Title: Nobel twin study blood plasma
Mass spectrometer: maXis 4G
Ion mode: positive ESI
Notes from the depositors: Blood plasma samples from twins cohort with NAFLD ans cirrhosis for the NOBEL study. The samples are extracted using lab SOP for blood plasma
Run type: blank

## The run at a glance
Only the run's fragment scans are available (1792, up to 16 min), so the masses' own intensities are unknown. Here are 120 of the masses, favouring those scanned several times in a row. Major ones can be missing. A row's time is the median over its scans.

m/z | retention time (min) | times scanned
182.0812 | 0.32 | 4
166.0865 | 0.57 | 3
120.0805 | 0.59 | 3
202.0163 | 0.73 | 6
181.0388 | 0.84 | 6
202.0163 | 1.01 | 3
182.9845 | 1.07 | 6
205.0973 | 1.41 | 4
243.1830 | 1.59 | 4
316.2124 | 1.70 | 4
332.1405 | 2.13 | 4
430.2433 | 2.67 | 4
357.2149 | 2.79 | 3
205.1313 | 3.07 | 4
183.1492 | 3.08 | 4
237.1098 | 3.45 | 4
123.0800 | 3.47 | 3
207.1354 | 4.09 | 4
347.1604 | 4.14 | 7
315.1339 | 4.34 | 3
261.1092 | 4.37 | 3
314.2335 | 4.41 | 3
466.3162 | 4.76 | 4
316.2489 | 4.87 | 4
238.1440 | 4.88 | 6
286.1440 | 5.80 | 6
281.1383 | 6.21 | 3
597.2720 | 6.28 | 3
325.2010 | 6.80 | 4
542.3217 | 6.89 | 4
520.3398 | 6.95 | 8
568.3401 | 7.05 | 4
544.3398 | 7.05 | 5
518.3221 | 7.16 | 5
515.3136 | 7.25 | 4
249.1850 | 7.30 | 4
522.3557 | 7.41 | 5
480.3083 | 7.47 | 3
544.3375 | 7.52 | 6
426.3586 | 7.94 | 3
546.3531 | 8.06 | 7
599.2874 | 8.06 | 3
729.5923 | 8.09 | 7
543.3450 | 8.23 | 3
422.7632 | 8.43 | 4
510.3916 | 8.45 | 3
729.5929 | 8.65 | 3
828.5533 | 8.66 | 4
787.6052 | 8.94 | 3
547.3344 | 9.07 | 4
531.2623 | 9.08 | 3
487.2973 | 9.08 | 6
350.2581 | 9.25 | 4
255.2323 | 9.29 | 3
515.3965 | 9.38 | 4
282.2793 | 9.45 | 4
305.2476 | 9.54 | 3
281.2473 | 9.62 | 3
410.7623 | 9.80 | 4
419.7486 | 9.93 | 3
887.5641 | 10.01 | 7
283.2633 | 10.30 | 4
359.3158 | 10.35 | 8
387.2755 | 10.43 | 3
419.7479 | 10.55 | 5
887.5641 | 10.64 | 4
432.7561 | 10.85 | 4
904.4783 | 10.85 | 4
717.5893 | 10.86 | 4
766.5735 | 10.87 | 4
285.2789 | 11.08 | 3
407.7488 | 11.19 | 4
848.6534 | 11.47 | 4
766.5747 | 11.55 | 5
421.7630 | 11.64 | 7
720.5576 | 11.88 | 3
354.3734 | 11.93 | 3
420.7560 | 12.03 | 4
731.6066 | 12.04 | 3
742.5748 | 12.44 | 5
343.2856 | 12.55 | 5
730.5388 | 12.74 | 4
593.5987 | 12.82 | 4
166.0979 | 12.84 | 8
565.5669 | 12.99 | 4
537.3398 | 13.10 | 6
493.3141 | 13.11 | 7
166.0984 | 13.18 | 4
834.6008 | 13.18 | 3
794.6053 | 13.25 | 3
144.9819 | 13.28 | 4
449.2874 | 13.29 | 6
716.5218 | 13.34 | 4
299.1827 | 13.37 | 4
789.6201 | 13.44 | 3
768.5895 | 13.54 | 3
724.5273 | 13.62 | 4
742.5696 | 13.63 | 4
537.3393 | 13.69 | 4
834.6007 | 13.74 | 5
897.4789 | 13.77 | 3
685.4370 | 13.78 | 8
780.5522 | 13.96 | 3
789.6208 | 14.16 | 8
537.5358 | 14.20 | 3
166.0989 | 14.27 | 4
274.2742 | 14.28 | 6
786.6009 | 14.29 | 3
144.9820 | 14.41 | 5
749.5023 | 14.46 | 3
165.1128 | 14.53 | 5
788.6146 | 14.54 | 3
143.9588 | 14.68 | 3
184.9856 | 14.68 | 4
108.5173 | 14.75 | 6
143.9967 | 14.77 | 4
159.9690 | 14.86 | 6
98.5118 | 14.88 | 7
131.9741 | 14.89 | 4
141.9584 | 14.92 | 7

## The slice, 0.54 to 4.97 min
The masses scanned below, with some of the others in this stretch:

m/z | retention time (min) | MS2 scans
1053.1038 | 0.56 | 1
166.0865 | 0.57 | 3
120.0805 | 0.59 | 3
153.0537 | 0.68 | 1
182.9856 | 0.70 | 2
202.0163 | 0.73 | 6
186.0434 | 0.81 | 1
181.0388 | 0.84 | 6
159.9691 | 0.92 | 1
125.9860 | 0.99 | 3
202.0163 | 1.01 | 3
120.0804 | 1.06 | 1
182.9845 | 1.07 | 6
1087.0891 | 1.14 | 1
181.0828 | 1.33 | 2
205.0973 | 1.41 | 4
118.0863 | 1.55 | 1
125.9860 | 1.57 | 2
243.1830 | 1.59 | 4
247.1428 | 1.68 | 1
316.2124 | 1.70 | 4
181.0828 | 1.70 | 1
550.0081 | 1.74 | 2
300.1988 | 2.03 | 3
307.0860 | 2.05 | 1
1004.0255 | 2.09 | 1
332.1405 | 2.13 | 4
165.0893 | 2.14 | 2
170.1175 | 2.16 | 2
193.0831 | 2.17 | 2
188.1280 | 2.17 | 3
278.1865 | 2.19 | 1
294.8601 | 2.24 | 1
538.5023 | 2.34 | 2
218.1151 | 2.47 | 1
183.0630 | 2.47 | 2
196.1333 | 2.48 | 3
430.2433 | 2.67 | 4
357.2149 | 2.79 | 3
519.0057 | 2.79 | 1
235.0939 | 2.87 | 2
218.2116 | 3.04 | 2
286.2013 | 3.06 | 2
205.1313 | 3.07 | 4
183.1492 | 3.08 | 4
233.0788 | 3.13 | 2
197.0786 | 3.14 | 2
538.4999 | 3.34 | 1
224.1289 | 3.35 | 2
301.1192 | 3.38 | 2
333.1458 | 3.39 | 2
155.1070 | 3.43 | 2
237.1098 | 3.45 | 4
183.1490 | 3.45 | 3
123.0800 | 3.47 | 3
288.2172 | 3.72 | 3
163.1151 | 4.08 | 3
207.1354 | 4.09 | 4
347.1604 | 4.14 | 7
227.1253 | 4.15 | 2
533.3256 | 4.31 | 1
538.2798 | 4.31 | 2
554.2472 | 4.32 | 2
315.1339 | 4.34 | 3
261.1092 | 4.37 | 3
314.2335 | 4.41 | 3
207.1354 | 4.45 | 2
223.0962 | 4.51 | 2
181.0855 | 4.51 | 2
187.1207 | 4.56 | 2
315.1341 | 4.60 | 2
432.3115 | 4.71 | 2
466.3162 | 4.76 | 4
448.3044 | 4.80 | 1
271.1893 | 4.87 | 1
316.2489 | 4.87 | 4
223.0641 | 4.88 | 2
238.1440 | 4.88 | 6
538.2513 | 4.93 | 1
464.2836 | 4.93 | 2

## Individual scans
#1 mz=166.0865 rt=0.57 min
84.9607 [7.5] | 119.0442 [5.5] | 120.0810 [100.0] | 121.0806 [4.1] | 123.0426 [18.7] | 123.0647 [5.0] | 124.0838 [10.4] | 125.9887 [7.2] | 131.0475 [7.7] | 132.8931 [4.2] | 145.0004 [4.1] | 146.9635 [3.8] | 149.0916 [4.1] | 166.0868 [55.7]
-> Ion C9H12NO2+, likely [M+H]+ of C9H11NO2; structure open.
Fragment ions:
  166.0868: C9H12NO2+ (precursor)
  120.0810: C8H10N+
Candidates, with the chance of each:
  0.29 Phenylalanine, NC(Cc1ccccc1)C(=O)O as [M+H]+
  0.09 Cinnamic acid, O=C(O)C=Cc1ccccc1 as [M+NH4]+
  0.62 not listed

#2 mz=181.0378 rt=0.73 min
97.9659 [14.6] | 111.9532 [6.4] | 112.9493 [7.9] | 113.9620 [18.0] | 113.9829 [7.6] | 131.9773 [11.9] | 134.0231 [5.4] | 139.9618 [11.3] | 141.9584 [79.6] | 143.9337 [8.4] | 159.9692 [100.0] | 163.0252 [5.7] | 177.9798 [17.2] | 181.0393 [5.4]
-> Reads as inorganic or metal-containing ion.

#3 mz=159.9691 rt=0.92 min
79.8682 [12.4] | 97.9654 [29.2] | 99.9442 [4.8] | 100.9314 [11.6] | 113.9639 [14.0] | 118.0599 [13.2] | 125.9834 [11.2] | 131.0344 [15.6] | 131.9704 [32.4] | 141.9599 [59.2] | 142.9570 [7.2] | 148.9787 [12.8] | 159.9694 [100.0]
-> Reads as inorganic or metal-containing ion.

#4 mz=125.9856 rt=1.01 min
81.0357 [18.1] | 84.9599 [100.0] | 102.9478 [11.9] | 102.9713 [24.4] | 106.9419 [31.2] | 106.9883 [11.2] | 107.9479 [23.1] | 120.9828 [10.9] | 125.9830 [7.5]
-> Reads as inorganic or metal-containing ion.

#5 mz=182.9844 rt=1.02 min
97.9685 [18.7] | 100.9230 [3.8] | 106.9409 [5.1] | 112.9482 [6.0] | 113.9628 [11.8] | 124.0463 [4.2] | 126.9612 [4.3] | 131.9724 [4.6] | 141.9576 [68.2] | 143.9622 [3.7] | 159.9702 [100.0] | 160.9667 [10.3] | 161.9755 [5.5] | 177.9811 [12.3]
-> Reads as inorganic or metal-containing ion.

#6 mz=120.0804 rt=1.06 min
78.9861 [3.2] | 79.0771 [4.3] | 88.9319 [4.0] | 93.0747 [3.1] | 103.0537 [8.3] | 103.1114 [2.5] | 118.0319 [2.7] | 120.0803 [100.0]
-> Best ion formula, uncertain: C8H10N+.

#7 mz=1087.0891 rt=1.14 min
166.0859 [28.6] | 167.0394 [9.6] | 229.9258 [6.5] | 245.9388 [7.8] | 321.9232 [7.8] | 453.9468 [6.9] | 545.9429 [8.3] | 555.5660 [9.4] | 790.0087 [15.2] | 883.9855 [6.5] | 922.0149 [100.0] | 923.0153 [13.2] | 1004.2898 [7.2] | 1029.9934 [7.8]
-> Best ion formula, uncertain: C48H31O30+.

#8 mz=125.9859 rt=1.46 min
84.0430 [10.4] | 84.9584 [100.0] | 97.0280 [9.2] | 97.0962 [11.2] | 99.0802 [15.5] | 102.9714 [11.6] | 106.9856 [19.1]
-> Not annotated.

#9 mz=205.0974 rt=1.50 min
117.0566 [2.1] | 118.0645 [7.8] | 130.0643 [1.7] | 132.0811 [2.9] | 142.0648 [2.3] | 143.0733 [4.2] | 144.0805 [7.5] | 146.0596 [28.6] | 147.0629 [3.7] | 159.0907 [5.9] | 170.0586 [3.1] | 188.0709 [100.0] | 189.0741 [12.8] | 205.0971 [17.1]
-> Neutral formula C11H12N2O2 ([M+H]+); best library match Tryptophan, SMILES NC(Cc1c[nH]c2ccccc12)C(=O)O. The spectrum does not separate it from O=C(O)CNCc1c[nH]c2ccccc12. (Organoheterocyclic compounds / Indoles and derivatives).
Fragment ions:
  205.0971: C11H13N2O2+ (precursor)
  188.0709: C11H10NO2+
  170.0586: C11H8NO+
  159.0907: C10H11N2+
  146.0596: C9H8NO+
  144.0805: C10H10N+
  142.0648: C10H8N+
  132.0811: C9H10N+
  130.0643: C9H8N+
  118.0645: C8H8N+

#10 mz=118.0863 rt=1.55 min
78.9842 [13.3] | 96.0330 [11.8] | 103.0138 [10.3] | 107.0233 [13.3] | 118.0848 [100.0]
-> Composition C5H12NO2+; not identified further.

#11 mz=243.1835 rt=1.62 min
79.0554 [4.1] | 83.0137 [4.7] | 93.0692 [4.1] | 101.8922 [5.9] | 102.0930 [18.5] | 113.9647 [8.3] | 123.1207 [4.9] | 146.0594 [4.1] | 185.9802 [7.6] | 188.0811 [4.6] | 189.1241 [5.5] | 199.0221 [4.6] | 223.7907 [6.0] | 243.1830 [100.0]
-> Small ions: 93.0692 C7H9+.

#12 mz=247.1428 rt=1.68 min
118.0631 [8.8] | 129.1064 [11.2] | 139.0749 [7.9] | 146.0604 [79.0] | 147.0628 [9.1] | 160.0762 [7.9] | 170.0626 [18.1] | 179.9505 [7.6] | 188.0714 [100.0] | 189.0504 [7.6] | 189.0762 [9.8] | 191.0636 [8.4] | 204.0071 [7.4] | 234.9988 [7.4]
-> Composition C14H19N2O2+; not identified further. A better scan would help confirm this.

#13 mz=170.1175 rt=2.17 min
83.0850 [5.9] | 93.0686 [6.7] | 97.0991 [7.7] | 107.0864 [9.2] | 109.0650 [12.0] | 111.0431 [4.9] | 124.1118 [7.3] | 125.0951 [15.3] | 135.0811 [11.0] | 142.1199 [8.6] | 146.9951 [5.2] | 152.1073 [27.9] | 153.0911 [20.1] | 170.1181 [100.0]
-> Composition C9H16NO2+; not identified further.
Fragment ions:
  170.1181: C9H16NO2+ (precursor)
  153.0911: C9H13O2+
  152.1073: C9H14NO+
  125.0951: C8H13O+
  124.1118: C8H14N+
  111.0431: C6H7O2+
  109.0650: C7H9O+
  93.0686: C7H9+
  83.0850: C6H11+
Candidates, with the chance of each:
  0.14 8-amino-7-oxononanoic acid, CC(N)C(=O)CCCCCC(=O)O as [M+H-H2O]+
  0.07 9-amino-9-oxononanoic acid, NC(=O)CCCCCCCC(=O)O as [M+H-H2O]+
  0.06 4-(aminomethylidene)-2,2,5,5-tetramethyloxolan-3-one, CC1(C)OC(C)(C)C(=CN)C1=O as [M+H]+
  0.04 1-(aminomethyl)-5-methyl-8-oxabicyclo[3.2.1]octan-3-one, CC12CCC(CN)(CC(=O)C1)O2 as [M+H]+
  0.69 not listed

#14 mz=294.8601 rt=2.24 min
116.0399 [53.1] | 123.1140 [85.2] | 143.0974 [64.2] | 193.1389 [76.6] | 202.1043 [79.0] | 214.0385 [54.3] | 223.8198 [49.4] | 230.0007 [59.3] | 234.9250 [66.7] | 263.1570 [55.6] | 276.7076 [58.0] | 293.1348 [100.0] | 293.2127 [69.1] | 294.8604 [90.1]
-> Best ion formula, uncertain: C7H5Br2O3+. Much of the strong signal is not assigned to this ion.

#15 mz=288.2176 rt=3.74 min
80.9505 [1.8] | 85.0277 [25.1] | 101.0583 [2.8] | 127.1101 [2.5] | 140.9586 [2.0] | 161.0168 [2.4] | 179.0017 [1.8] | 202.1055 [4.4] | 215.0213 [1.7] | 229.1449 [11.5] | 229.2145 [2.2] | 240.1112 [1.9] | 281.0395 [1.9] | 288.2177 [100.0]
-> Composition C15H30NO4+; not identified further. Class: Fatty Acyls.
Fragment ions:
  288.2177: C15H30NO4+ (precursor)
  229.2145: C14H29O2+
  85.0277: C4H5O2+

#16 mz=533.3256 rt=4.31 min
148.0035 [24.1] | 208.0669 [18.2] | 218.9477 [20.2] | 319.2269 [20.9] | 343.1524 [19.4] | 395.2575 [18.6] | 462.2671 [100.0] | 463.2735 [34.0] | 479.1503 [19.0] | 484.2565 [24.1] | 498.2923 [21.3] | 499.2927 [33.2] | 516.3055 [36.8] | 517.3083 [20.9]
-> [M+NH4]+ of C26H45NO7S; a weak lead is Taurocholic acid, CC(CCC(=O)NCCS(=O)(=O)O)C1CCC2C3C(O)CC4CC(O)CCC4(C)C3CC(O)C12C or something close to it.

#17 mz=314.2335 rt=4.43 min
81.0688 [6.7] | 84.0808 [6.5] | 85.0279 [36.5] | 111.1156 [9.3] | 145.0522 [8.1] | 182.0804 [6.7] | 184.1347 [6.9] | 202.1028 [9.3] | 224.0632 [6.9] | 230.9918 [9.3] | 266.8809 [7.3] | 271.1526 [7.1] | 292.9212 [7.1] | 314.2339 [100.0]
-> Small ions: 85.0279 C4H5O2+, 84.0808 C5H10N+, 81.0688 C6H9+. Possible markers: 84.0808 (lysine or pipecolate immonium). Tentative formulas, best first: C17H32NO4+ 0.18.

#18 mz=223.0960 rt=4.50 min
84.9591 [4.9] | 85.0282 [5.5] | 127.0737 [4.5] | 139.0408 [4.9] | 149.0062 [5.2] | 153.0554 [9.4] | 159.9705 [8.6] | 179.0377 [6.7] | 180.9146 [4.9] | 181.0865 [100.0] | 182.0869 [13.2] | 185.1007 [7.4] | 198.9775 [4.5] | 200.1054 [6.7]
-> Composition C12H15O4+; not identified further. A better scan would help confirm this.

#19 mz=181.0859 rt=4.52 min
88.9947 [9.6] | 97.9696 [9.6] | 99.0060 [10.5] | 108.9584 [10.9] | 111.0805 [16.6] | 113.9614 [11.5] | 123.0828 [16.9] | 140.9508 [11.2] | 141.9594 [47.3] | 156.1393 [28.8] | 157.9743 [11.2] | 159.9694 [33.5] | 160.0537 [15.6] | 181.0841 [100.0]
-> Composition C10H13O3+; not identified further. A better scan would help confirm this. Much of the strong signal is not assigned to this ion.

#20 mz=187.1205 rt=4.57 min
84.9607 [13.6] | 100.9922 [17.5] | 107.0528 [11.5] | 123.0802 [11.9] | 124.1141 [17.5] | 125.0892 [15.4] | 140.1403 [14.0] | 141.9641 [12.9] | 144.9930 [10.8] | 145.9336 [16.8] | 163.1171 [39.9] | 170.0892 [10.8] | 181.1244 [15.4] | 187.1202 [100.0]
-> Composition C10H16N2Na+; not identified further. Another ion of the same compound would help confirm this. Much of the strong signal is not assigned to this ion.

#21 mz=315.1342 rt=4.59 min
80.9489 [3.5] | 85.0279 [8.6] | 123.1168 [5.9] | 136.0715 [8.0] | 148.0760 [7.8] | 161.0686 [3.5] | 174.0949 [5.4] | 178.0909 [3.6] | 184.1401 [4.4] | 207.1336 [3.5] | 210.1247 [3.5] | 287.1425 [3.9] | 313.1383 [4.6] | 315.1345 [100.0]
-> Best ion formula, uncertain: C17H19N2O4+.

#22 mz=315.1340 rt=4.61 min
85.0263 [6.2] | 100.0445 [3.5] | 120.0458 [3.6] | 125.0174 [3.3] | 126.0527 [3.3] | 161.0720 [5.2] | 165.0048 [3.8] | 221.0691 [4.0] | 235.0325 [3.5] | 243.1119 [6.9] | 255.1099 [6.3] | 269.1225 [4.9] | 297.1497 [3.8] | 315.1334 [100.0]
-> Best ion formula, uncertain: C17H19N2O4+.

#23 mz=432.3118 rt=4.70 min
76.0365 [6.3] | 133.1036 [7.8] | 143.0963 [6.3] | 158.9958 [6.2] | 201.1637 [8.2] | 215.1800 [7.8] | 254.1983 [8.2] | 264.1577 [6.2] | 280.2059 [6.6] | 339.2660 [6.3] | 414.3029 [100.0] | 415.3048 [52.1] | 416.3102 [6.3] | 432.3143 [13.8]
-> Composition C26H42NO4+; not identified further.

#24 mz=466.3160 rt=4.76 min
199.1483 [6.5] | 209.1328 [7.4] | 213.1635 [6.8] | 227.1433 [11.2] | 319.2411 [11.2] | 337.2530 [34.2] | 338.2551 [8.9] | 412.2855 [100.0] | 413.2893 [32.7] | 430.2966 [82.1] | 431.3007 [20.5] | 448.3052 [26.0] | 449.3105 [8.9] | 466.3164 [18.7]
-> glycocholic acid, CC(CCC(=O)NCC(=O)O)C1CCC2C3C(O)CC4CC(O)CCC4(C)C3CC(O)C12C; C26H43NO6, [M+H]+. No standard was run.

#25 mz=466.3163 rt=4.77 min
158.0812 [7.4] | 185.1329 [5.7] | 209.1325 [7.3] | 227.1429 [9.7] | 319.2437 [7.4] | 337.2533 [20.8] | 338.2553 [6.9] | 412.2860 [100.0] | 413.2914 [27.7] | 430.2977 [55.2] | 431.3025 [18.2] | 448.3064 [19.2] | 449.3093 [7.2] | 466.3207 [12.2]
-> Composition C26H44NO6+; not identified further. A better scan would help confirm this.

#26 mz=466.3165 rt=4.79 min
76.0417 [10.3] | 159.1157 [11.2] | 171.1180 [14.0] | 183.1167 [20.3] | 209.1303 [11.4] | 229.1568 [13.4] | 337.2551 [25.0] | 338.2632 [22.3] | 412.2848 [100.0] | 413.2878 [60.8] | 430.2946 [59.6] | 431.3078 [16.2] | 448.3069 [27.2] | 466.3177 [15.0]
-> Ion C26H44NO6+, likely [M+H]+ of C26H43NO6; structure open. Class: Steroids and steroid derivatives.
Fragment ions:
  466.3177: C26H44NO6+ (precursor)
  430.2946: C26H40NO4+
  413.2878: C23H41O6+
  412.2848: C26H38NO3+
  183.1167: C14H15+
  159.1157: C12H15+

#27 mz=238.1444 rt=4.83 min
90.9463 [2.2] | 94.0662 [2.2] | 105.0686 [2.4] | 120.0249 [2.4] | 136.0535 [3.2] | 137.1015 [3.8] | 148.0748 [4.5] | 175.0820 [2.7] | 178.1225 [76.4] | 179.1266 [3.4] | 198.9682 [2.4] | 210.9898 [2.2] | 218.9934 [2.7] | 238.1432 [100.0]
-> Best ion formula, uncertain: C13H20NO3+.
Fragment ions:
  238.1432: C13H20NO3+ (precursor)
  178.1225: C11H16NO+
  148.0748: C9H10NO+

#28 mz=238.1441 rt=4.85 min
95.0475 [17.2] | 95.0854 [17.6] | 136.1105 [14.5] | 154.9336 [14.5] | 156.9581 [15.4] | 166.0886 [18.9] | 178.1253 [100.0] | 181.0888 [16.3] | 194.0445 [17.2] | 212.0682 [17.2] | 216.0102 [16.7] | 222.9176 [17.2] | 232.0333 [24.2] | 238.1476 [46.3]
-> Composition C13H20NO3+; not identified further. A better scan would help confirm this. Much of the strong signal is not assigned to this ion.

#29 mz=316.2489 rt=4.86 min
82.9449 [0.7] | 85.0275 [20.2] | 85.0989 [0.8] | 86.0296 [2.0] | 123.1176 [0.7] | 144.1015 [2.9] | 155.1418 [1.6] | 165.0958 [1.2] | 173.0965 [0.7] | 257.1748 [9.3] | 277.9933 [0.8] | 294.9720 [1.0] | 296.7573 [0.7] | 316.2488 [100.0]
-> [M+H]+ of CAR 10:0, C17H33NO4 (rule-based lipid annotation).
Fragment ions:
  316.2488: C17H34NO4+ (precursor)
  257.1748: C14H25O4+
  155.1418: C10H19O+
  144.1015: C7H14NO2+
  85.0275: C4H5O2+

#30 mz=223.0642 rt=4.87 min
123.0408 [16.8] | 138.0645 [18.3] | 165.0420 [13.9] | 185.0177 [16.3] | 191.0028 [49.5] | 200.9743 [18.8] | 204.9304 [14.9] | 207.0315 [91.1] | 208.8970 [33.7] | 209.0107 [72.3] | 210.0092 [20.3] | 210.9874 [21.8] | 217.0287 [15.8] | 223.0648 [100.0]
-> Reads as siloxane background ion. A better scan would help confirm this.

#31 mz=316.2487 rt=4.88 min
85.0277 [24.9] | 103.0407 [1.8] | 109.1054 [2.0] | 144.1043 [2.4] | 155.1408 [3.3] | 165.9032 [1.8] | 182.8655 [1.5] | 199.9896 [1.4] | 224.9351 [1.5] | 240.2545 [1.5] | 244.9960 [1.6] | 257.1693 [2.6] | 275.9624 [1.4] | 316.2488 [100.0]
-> Composition C17H34NO4+; not identified further. Class: Fatty Acyls.
Fragment ions:
  316.2488: C17H34NO4+ (precursor)
  85.0277: C4H5O2+

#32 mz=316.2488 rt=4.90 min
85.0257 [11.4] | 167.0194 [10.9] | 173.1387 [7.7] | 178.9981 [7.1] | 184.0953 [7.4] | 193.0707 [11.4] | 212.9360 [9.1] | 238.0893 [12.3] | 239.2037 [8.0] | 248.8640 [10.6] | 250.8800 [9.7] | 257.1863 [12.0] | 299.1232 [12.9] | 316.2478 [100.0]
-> Composition C17H34NO4+; not identified further. A better scan would help confirm this.

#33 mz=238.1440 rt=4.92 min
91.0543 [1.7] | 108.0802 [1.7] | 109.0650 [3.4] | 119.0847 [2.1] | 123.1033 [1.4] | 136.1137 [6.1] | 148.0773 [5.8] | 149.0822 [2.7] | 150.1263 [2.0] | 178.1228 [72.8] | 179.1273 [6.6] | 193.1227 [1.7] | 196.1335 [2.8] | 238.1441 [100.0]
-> Ion C13H20NO3+, likely [M+H]+ of C13H19NO3; structure open. A better scan would help confirm this.
Fragment ions:
  238.1441: C13H20NO3+ (precursor)
  178.1228: C11H16NO+
  109.0650: C7H9O+

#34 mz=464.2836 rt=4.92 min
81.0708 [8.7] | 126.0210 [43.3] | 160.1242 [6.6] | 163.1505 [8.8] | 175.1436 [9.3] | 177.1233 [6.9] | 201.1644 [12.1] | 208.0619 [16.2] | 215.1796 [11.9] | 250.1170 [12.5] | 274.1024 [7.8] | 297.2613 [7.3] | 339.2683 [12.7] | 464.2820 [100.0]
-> Composition C26H42NO4S+; not identified further.

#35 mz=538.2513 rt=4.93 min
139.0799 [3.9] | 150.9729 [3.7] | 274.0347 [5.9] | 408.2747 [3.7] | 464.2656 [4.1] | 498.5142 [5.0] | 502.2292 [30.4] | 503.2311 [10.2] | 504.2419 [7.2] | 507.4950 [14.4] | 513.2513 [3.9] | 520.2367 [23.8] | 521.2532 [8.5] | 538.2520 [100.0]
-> Neutral losses: 2 H2O to 502.2292.

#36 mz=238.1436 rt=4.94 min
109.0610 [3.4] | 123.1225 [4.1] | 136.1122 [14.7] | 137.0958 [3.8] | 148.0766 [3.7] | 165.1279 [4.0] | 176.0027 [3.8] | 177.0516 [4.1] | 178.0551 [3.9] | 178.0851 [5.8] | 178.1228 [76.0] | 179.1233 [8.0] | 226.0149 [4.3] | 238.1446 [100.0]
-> Neutral losses: C2H4O2 to 178.1228. Small ions: 137.0958 C9H13O+, 136.1122 C9H14N+. Tentative formulas, best first: C13H20NO3+ 0.44.

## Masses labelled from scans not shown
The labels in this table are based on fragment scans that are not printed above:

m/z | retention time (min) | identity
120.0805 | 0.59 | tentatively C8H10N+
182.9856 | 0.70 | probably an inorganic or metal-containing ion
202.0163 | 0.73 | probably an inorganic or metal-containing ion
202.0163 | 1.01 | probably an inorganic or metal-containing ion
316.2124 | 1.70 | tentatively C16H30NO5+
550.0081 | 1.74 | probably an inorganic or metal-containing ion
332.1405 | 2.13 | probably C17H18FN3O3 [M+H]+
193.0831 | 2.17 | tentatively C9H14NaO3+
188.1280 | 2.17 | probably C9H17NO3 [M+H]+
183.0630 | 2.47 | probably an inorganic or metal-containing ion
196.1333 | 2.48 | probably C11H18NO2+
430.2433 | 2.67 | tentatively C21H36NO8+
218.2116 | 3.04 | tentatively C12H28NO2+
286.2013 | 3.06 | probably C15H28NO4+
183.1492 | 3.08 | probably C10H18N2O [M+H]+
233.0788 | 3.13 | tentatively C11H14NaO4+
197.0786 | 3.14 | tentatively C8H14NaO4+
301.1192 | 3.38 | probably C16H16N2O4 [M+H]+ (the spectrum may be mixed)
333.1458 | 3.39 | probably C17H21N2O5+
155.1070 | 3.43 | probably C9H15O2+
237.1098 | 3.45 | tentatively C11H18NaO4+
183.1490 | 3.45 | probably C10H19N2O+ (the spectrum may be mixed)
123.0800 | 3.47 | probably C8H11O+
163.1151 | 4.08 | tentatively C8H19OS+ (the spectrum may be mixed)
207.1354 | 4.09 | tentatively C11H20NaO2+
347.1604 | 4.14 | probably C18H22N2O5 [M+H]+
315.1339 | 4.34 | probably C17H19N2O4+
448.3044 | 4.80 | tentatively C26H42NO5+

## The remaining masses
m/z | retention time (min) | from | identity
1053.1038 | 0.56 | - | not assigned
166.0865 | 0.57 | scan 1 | probably C9H11NO2 [M+H]+
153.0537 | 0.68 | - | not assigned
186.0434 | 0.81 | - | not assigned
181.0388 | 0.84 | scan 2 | probably an inorganic or metal-containing ion
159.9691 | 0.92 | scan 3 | probably an inorganic or metal-containing ion
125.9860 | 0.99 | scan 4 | probably an inorganic or metal-containing ion
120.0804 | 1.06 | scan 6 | tentatively C8H10N+
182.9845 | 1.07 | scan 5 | probably an inorganic or metal-containing ion
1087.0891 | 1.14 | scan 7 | tentatively C48H31O30+
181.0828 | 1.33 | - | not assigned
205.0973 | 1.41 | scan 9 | putatively Tryptophan or an isomer, C11H12N2O2 [M+H]+
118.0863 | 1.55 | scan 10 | probably C5H12NO2+
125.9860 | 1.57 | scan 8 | not assigned
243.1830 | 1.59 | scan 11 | not assigned
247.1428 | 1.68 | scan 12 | probably C14H19N2O2+
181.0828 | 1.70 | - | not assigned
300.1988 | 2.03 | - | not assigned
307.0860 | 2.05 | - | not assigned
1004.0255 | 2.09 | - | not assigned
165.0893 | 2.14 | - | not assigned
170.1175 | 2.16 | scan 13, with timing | probably [M+H-H2O]+ of the molecule that gives 188.1280 (C9H17NO3)
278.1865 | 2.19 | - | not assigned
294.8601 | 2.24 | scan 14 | tentatively C7H5Br2O3+ (the spectrum may be mixed)
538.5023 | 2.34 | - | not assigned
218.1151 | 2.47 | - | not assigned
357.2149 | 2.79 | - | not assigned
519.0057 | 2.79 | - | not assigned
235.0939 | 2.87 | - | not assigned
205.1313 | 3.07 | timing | probably [M+Na]+ of the molecule that gives 183.1492 (C10H18N2O)
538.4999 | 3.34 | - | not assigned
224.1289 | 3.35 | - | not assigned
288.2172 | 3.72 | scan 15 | C15H30NO4+
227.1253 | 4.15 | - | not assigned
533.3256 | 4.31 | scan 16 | tentatively Taurocholic acid or an isomer, C26H45NO7S [M+NH4]+
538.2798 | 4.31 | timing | probably [M+Na]+ of the molecule that gives 533.3256 (tentatively Taurocholic acid or an isomer)
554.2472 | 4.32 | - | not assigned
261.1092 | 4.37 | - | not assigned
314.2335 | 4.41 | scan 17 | not assigned
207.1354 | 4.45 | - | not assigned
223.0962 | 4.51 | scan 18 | probably C12H15O4+
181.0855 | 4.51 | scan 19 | probably C10H13O3+ (the spectrum may be mixed)
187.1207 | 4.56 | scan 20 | probably C10H16N2Na+ (the spectrum may be mixed)
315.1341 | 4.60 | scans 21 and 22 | tentatively C17H19N2O4+
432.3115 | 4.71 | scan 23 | probably C26H42NO4+
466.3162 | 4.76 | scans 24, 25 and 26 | likely glycocholic acid, C26H43NO6 [M+H]+
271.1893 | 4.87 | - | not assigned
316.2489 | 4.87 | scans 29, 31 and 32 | CAR 10:0, C17H33NO4 [M+H]+
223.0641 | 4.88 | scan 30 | probably a siloxane background ion
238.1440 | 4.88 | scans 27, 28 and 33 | probably C13H19NO3 [M+H]+
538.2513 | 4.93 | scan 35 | not assigned
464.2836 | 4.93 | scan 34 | probably C26H42NO4S+

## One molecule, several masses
- At 2.17 min, 2 masses probably come from one molecule, C9H17NO3: 188.1280 [M+H]+ and 170.1175 [M+H-H2O]+.
- At 3.08 min, 2 masses probably come from one molecule, C10H18N2O: 183.1492 [M+H]+ and 205.1313 [M+Na]+.
- At 4.31 min, 2 masses probably come from one molecule, tentatively Taurocholic acid or an isomer (C26H45NO7S): 533.3256 [M+NH4]+ and 538.2798 [M+Na]+.